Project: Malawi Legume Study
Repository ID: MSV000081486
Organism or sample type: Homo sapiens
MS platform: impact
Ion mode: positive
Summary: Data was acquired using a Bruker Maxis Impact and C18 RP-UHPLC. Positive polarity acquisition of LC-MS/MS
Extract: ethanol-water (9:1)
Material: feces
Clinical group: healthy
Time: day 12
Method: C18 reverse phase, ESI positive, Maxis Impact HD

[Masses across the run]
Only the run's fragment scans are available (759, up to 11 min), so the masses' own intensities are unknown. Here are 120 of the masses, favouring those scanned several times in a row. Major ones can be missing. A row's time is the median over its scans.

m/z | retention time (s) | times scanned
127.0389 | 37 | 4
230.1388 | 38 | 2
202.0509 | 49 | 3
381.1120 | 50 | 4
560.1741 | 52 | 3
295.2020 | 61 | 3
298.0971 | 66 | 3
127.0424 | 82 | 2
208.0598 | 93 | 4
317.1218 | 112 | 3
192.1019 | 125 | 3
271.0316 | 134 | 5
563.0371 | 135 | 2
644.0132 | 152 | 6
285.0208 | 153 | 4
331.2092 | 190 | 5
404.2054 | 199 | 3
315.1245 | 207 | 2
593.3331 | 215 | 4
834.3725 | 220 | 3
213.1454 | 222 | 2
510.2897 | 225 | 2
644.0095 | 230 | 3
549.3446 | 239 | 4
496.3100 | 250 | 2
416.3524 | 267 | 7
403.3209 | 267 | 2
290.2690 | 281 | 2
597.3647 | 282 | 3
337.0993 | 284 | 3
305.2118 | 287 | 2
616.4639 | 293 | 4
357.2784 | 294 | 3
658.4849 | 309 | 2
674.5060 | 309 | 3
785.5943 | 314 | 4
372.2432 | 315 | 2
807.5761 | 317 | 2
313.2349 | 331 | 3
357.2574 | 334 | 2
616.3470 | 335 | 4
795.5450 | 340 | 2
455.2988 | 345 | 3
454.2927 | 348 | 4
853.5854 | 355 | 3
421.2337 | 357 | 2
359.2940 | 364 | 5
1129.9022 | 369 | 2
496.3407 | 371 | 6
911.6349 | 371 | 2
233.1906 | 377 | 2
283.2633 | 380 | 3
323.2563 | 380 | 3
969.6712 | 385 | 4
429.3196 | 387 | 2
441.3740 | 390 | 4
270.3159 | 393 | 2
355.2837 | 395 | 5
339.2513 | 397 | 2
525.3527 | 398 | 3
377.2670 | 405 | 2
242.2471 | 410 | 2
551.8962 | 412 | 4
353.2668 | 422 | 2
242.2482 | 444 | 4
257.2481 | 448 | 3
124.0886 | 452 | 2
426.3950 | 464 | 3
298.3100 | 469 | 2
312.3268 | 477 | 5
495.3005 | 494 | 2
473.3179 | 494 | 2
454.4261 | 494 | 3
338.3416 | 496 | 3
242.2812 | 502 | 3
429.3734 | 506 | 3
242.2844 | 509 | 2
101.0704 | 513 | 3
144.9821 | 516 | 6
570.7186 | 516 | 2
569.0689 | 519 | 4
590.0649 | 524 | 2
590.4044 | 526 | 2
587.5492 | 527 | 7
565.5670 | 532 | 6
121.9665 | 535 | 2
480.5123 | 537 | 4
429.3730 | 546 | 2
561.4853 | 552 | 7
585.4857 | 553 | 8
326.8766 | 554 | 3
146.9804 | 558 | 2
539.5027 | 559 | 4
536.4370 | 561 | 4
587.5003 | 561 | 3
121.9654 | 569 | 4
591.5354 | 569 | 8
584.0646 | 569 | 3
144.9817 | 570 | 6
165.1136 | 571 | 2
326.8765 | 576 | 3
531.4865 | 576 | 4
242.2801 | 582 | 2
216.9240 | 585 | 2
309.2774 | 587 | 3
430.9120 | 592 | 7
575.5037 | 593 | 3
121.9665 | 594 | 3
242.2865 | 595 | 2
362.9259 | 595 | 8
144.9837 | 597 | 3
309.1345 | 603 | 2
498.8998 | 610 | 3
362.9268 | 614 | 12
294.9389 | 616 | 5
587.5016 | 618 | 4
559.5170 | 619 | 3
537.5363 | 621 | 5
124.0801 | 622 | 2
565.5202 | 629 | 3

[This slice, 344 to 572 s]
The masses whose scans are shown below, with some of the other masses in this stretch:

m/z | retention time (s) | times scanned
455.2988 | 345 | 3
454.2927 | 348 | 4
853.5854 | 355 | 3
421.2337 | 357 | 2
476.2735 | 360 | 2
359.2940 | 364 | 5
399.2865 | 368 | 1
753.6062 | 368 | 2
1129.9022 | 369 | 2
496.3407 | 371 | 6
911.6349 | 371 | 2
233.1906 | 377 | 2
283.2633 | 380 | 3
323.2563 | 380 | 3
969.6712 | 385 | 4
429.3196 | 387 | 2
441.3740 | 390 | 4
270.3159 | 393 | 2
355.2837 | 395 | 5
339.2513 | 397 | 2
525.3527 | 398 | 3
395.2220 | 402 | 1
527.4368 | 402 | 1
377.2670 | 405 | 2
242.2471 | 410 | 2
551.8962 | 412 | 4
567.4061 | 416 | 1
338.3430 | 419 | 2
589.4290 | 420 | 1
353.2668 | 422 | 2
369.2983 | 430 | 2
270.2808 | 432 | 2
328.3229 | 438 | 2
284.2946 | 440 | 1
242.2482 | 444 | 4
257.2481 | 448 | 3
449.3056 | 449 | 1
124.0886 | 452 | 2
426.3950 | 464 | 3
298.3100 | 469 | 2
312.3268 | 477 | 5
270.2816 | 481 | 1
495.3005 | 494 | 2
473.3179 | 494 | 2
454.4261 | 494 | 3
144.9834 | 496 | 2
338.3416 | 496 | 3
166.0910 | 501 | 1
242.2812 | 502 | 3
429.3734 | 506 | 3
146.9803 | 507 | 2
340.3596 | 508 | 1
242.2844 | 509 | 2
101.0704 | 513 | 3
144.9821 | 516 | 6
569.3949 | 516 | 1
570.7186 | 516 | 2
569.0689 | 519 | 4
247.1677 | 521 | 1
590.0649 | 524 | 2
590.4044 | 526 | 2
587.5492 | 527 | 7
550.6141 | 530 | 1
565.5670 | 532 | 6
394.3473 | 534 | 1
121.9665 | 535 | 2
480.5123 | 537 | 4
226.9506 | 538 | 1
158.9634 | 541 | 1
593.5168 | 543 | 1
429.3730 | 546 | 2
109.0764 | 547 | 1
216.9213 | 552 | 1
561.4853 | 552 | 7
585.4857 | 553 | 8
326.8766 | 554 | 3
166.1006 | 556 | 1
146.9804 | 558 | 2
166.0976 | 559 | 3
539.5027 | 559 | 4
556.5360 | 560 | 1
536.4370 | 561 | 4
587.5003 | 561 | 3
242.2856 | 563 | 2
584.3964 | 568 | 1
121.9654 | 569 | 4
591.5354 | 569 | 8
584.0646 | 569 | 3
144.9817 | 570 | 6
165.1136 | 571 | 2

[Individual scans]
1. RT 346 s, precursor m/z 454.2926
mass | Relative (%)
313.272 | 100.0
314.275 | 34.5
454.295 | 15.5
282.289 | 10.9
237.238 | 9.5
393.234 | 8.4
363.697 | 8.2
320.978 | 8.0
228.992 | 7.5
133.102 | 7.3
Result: Lipid: LPE 16:0 (C21H44NO7P, [M+H]+). The spectrum gives chain length, not branching or attachment site.
Peaks: m/z 133.102 C10H13+ | m/z 313.272 C19H37O3+ | m/z 454.295 C21H45NO7P+ (precursor)

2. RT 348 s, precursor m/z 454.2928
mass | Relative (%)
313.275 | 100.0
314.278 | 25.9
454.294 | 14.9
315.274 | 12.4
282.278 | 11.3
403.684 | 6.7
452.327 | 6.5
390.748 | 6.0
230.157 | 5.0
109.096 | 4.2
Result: Fragments are those of a lysophosphatidylethanolamine. Mass fits LPE 16:0, C21H44NO7P, as [M+H]+.
Peaks: m/z 282.278 C18H36NO+ | m/z 313.275 C19H37O3+ | m/z 454.294 C21H45NO7P+ (precursor)

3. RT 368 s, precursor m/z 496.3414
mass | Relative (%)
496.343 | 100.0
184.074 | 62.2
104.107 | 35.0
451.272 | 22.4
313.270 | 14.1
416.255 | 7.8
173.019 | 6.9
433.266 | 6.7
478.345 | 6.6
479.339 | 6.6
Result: Fragments are those of a lysophosphatidylcholine. Mass fits LPC 16:0, C24H50NO7P, as [M+H]+.
Peaks: m/z 104.107 C5H14NO+ | m/z 416.255 C21H39NO5P+ | m/z 496.343 C24H51NO7P+ (precursor)

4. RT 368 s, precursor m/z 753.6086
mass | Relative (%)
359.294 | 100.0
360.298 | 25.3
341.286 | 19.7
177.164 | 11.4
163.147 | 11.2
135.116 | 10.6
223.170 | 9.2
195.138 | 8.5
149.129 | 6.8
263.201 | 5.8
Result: Composition C48H81O6+; not identified further. (p = 1.00). Likely class: Steroids and steroid derivatives.
Peaks: m/z 135.116 C10H15+ | m/z 163.147 C12H19+ | m/z 177.164 C13H21+ | m/z 195.138 C12H19O2+ | m/z 223.170 C14H23O2+ | m/z 263.201 C17H27O2+ | m/z 341.286 C24H37O+ | m/z 359.294 C24H39O2+

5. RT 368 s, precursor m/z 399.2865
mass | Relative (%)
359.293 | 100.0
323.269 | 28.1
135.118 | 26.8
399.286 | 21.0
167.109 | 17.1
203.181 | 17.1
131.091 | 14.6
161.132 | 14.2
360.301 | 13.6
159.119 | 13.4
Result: [M+Na]+ of C24H40O3: Lithocholic acid, CC(CCC(=O)O)C1CCC2C3CCC4CC(O)CCC4(C)C3CCC12C, or an isomer much like it. (p = 0.95). Likely class: Steroids and steroid derivatives.
Structure candidates for C24H40O3 [M+Na]+, most likely first: Lithocholic acid, CC(CCC(=O)O)C1CCC2C3CCC4CC(O)CCC4(C)C3CCC12C, p=0.46 | CC(CCC(=O)O)C1CCC2C3CCC4(O)CCCCC4(C)C3CCC12C, p=0.11 | 7alpha-Hydroxy-5beta-cholan-24-oic Acid, CC(CCC(=O)O)C1CCC2C3C(O)CC4CCCCC4(C)C3CCC12C, p=0.09 | CC(CCC(=O)O)C1CCC2C3CCC4CCCC(O)C4(C)C3CCC12C, p=0.07 | CC(CCC1CCC2C3CCC4CC(O)CCC4(C)C3CCC12C)C(=O)O, p=0.06 | other, p=0.21
Peaks: m/z 135.118 C10H15+ | m/z 161.132 C12H17+ | m/z 203.181 C15H23+ | m/z 399.286 C24H40NaO3+ (precursor)

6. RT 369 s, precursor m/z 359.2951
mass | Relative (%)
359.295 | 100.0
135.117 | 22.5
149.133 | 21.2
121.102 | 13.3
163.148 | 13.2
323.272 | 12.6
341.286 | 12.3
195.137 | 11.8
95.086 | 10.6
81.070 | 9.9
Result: Elutes with scan 5, and together they fit one molecule, C24H40O3, as [M+Na]+ there and [M+H-H2O]+ here. The ion is then C24H39O2+.
Peaks: m/z 81.070 C6H9+ | m/z 95.086 C7H11+ | m/z 121.102 C9H13+ | m/z 135.117 C10H15+ | m/z 149.133 C11H17+ | m/z 163.148 C12H19+ | m/z 195.137 C12H19O2+ | m/z 323.272 C24H35+ loss of 2 H2O | m/z 341.286 C24H37O+ loss of H2O | m/z 359.295 C24H39O2+ (precursor)

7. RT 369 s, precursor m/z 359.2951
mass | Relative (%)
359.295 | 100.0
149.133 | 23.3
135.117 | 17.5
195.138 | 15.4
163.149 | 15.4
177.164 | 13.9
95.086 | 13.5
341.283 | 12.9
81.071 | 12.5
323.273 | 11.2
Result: Appears at about the same time as scan 5, and the two masses fit one molecule, C24H40O3, as [M+Na]+ there and [M+H-H2O]+ here. The ion is then C24H39O2+.
Peaks: m/z 81.071 C6H9+ | m/z 95.086 C7H11+ | m/z 135.117 C10H15+ | m/z 149.133 C11H17+ | m/z 163.149 C12H19+ | m/z 177.164 C13H21+ | m/z 195.138 C12H19O2+ | m/z 323.273 C24H35+ loss of 2 H2O | m/z 341.283 C24H37O+ loss of H2O | m/z 359.295 C24H39O2+ (precursor)

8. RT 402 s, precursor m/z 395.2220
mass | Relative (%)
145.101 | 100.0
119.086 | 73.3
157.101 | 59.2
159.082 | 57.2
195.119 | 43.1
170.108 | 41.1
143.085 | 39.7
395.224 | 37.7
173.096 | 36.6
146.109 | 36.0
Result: Ion formula probably C25H31O4+. (p = 0.76).
Peaks: m/z 119.086 C9H11+ | m/z 143.085 C11H11+ | m/z 145.101 C11H13+ | m/z 157.101 C12H13+ | m/z 159.082 C11H11O+ | m/z 173.096 C12H13O+ | m/z 395.224 C25H31O4+ (precursor)

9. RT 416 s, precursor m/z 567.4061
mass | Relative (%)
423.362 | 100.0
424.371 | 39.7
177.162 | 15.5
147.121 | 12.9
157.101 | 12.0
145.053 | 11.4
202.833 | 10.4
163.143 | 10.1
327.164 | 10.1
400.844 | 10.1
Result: Composition C36H55O5+; not identified further. (p = 0.91).
Peaks: m/z 157.101 C12H13+ | m/z 423.362 C30H47O+

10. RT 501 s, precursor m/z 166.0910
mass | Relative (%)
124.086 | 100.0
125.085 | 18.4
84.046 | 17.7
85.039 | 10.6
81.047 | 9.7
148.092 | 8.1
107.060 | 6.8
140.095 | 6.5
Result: No confident match or formula.

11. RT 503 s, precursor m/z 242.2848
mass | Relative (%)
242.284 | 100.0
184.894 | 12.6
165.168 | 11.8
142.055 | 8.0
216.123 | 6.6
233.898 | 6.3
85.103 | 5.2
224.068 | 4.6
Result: Ion formula probably C16H36N+.

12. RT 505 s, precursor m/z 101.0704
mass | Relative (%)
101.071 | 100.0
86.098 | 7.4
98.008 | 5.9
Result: Ion formula probably C4H9N2O+. A better scan would help confirm this.

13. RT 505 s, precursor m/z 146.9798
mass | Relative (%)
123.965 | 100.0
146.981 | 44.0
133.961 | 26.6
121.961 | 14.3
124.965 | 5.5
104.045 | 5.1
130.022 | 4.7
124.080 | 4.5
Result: Likely inorganic or metal-containing ion. (p = 0.80)

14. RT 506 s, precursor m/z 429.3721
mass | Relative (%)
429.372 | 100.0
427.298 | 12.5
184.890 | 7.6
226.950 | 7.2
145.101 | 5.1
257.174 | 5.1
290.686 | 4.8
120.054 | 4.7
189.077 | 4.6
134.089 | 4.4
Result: Ion formula probably C29H49O2+. A better scan would help confirm this.

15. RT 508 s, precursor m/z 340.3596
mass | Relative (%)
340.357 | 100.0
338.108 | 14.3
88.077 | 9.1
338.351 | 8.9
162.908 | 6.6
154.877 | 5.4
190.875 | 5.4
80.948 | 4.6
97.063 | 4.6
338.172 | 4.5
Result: Ion formula probably C22H46NO+. A better scan would help confirm this.

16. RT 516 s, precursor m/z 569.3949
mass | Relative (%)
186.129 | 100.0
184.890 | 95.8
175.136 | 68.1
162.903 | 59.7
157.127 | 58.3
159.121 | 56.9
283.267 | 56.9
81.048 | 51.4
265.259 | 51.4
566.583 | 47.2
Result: Ion formula probably C34H53N2O5+. Some main peaks are unassigned, so the spectrum may be mixed.

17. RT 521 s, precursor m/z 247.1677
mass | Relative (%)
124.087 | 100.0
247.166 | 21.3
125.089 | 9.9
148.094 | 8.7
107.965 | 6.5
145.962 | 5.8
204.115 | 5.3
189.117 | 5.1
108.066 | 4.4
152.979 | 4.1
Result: Ion formula probably C16H23O2+. A better scan would help confirm this.

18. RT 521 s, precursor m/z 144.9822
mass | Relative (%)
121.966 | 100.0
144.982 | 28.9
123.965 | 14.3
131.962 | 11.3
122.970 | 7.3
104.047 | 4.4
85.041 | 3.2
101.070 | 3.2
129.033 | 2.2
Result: Likely inorganic or metal-containing ion. (p = 0.80)

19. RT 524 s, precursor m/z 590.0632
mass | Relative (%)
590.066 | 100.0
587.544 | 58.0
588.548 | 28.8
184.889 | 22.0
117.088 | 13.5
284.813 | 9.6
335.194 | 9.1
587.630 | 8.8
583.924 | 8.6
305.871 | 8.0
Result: Likely inorganic or metal-containing ion. A better scan would help confirm this. (p = 0.78)

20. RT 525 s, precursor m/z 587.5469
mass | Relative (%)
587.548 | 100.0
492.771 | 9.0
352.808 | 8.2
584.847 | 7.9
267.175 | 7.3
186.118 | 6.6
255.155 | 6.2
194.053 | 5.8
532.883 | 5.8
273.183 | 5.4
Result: Ion formula probably C36H72N2NaO2+. This ion alone may not settle the call.

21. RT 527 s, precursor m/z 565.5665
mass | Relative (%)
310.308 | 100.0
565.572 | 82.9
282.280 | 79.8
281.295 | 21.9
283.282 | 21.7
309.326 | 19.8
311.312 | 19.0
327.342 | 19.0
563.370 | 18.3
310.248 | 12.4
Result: Ion formula probably C36H73N2O2+. (p = 0.82).
Structure candidates for C36H72N2O2 [M+H]+, most likely first: N-[2-(hexadecanoylamino)ethyl]octadecanamide, CCCCCCCCCCCCCCCCCC(=O)NCCNC(=O)CCCCCCCCCCCCCCC, p=0.19 | N-[4-(hexadecanoylamino)butyl]hexadecanamide, CCCCCCCCCCCCCCCC(=O)NCCCCNC(=O)CCCCCCCCCCCCCCC, p=0.13 | other, p=0.68
Peaks: m/z 281.295 C18H37N2+ | m/z 282.280 C18H36NO+ | m/z 309.326 C20H41N2+ | m/z 310.308 C20H40NO+ | m/z 565.572 C36H73N2O2+ (precursor)

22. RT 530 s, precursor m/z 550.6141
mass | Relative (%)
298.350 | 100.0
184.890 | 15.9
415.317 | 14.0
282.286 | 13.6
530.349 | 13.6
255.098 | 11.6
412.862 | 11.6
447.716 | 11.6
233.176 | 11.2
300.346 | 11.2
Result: Unassigned.

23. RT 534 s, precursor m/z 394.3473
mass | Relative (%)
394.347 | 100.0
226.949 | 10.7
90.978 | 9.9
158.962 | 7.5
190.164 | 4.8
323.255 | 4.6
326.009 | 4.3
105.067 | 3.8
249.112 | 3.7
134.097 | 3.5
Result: Composition C28H44N+; not identified further. A better scan would help confirm this.

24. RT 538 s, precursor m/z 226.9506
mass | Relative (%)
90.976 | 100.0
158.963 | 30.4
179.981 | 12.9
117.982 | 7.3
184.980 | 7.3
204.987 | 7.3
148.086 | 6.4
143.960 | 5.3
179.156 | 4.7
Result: Likely salt cluster ion. A better scan would help confirm this. (p = 0.87)

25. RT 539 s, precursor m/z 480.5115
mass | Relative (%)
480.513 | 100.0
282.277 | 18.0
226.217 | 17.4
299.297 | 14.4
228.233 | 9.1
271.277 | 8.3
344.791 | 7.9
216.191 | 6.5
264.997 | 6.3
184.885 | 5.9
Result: Ion formula probably C32H66NO+. A better scan would help confirm this.

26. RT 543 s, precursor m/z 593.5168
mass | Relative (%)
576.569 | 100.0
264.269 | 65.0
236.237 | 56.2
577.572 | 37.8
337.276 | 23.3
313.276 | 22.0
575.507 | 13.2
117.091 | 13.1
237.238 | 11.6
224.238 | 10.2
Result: Composition C37H69O5+; not identified further. A better scan would help confirm this. Some main peaks are unassigned, so the spectrum may be mixed.

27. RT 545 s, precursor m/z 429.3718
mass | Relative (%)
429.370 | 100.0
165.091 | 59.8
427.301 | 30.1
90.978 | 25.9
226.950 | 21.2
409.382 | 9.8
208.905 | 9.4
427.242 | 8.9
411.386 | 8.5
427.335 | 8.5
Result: Composition C29H49O2+; not identified further. A better scan would help confirm this.

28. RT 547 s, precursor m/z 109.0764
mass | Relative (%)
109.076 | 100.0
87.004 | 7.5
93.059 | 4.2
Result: Ion formula probably C6H9N2+. A better scan would help confirm this.

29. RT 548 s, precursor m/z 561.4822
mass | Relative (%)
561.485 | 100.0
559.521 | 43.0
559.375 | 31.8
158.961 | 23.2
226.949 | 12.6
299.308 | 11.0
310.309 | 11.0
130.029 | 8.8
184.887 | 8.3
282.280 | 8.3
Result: Ion formula probably C34H66NaO4+. This ion alone may not settle the call.

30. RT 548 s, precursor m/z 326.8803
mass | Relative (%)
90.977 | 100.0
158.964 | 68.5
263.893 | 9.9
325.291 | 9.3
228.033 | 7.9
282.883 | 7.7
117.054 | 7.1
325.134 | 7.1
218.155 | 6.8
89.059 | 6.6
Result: Likely inorganic or metal-containing ion. A better scan would help confirm this. (p = 0.69)

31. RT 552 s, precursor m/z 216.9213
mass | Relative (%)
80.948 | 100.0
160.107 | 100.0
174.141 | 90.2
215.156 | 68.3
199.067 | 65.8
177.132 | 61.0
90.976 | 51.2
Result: Probably not a sample metabolite as such: salt cluster ion, C2O2ClF3Na3+. A better scan would help confirm this. (p = 0.94)

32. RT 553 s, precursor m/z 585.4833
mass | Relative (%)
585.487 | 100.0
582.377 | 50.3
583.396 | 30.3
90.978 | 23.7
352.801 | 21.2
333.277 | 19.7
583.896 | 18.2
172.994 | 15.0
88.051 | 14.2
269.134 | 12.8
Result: Ion formula probably C38H65O4+. A better scan would help confirm this. Some main peaks are unassigned, so the spectrum may be mixed.

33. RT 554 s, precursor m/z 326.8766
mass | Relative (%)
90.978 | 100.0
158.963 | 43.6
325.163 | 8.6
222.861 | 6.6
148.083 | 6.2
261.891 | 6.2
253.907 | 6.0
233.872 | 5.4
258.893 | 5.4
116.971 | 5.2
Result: Likely inorganic or metal-containing ion. (p = 0.80)

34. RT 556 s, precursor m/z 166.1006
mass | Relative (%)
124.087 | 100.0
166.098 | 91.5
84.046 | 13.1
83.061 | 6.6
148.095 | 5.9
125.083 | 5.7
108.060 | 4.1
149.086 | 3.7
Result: By mass alone: 84.046 C4H6NO+.

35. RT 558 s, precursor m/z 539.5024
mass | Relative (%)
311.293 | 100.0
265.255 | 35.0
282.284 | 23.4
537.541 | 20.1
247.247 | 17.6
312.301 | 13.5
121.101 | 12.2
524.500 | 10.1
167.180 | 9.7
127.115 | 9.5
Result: Ion formula probably C34H67O4+. (p = 0.83).
Peaks: m/z 121.101 C9H13+ | m/z 167.180 C12H23+ | m/z 265.255 C18H33O+ | m/z 311.293 C20H39O2+

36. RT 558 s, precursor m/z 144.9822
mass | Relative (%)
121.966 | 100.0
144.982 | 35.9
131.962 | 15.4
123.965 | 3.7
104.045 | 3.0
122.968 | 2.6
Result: Likely inorganic or metal-containing ion. (p = 0.80)

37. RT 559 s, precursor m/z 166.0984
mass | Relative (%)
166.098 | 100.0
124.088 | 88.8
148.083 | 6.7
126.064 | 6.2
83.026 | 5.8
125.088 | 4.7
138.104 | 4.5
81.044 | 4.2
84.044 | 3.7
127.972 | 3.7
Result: Ion formula probably C8H12N3O+. A better scan would help confirm this. (p = 0.70).
Peaks: m/z 81.044 C4H5N2+ loss of C4H7NO | m/z 84.044 C4H6NO+ loss of C4H6N2 | m/z 124.088 C6H10N3+ loss of C2H2O | m/z 166.098 C8H12N3O+ (precursor)

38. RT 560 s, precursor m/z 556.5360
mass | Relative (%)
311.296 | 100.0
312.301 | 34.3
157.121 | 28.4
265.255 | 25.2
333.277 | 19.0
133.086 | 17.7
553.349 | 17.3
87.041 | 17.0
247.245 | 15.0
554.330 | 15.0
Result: Unknown.

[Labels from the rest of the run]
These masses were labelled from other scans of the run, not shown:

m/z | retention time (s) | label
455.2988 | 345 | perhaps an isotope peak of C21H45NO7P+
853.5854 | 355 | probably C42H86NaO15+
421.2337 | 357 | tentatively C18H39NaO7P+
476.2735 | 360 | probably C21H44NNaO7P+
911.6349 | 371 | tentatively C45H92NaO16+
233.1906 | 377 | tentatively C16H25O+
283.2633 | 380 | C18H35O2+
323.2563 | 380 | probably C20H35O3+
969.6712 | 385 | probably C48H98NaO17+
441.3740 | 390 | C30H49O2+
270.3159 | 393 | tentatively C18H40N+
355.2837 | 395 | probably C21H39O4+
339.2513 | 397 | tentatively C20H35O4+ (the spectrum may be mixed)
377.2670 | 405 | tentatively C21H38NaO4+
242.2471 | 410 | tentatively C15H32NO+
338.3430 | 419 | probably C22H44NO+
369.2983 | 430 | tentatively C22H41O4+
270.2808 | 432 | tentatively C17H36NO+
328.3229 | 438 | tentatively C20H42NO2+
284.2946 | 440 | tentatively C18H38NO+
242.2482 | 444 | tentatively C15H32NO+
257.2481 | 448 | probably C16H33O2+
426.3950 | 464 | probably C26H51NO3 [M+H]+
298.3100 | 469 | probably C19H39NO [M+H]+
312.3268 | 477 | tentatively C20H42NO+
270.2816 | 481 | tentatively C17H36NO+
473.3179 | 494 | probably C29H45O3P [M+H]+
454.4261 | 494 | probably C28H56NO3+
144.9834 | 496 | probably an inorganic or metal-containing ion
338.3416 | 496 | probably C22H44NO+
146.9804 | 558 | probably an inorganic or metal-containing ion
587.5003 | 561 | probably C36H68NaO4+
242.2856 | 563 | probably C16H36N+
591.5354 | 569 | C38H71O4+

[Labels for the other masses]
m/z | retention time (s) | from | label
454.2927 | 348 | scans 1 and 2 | LPE 16:0, C21H44NO7P [M+H]+
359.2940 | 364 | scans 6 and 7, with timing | probably [M+H-H2O]+ of the molecule that gives 399.2865 (Lithocholic acid or an isomer)
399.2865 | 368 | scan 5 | Lithocholic acid or an isomer, C24H40O3 [M+Na]+
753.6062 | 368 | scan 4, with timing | probably [2M+H]+ of the molecule that gives 399.2865 (Lithocholic acid or an isomer)
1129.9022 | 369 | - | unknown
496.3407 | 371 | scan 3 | LPC 16:0, C24H50NO7P [M+H]+
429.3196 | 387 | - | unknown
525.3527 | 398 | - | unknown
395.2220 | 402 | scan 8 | tentatively C25H31O4+
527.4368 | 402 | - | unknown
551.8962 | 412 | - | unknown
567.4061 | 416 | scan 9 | C36H55O5+
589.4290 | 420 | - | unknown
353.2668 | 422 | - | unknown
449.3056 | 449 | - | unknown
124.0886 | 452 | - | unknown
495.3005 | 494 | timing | probably [M+Na]+ of the molecule that gives 473.3179 (C29H45O3P)
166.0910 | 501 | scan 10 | unknown
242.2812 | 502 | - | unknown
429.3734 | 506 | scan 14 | tentatively C29H49O2+
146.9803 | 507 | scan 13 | probably an inorganic or metal-containing ion
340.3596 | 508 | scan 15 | tentatively C22H46NO+
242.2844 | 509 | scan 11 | tentatively C16H36N+
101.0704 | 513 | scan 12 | tentatively C4H9N2O+
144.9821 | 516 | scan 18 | probably an inorganic or metal-containing ion
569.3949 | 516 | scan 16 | tentatively C34H53N2O5+ (the spectrum may be mixed)
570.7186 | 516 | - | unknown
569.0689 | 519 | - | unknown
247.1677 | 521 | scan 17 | tentatively C16H23O2+
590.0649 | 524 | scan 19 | probably an inorganic or metal-containing ion
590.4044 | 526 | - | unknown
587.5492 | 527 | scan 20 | tentatively C36H72N2NaO2+
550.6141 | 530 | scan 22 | unknown
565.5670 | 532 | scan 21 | tentatively C36H73N2O2+
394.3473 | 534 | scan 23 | probably C28H44N+
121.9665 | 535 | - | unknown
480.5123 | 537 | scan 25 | tentatively C32H66NO+
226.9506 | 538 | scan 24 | probably a salt cluster ion
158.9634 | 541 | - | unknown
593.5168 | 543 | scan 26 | probably C37H69O5+ (the spectrum may be mixed)
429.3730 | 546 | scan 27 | probably C29H49O2+
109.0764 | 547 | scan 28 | tentatively C6H9N2+
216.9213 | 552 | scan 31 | probably a salt cluster ion
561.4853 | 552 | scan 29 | tentatively C34H66NaO4+
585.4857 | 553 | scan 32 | tentatively C38H65O4+ (the spectrum may be mixed)
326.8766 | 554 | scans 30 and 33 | probably an inorganic or metal-containing ion
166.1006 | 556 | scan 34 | unknown
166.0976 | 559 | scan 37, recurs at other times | tentatively C8H12N3O+ (perhaps background, or a peak's tail)
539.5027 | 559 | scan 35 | tentatively C34H67O4+
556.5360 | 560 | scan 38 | unknown
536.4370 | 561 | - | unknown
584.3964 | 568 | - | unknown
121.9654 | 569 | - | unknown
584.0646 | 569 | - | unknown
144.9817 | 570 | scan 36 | probably an inorganic or metal-containing ion
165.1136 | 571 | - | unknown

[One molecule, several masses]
- At 368 s, 3 masses probably come from one molecule, Lithocholic acid or an isomer (C24H40O3): 399.2865 [M+Na]+, 359.2940 [M+H-H2O]+ and 753.6062 [2M+H]+.
- At 494 s, 2 masses probably come from one molecule, C29H45O3P: 473.3179 [M+H]+ and 495.3005 [M+Na]+.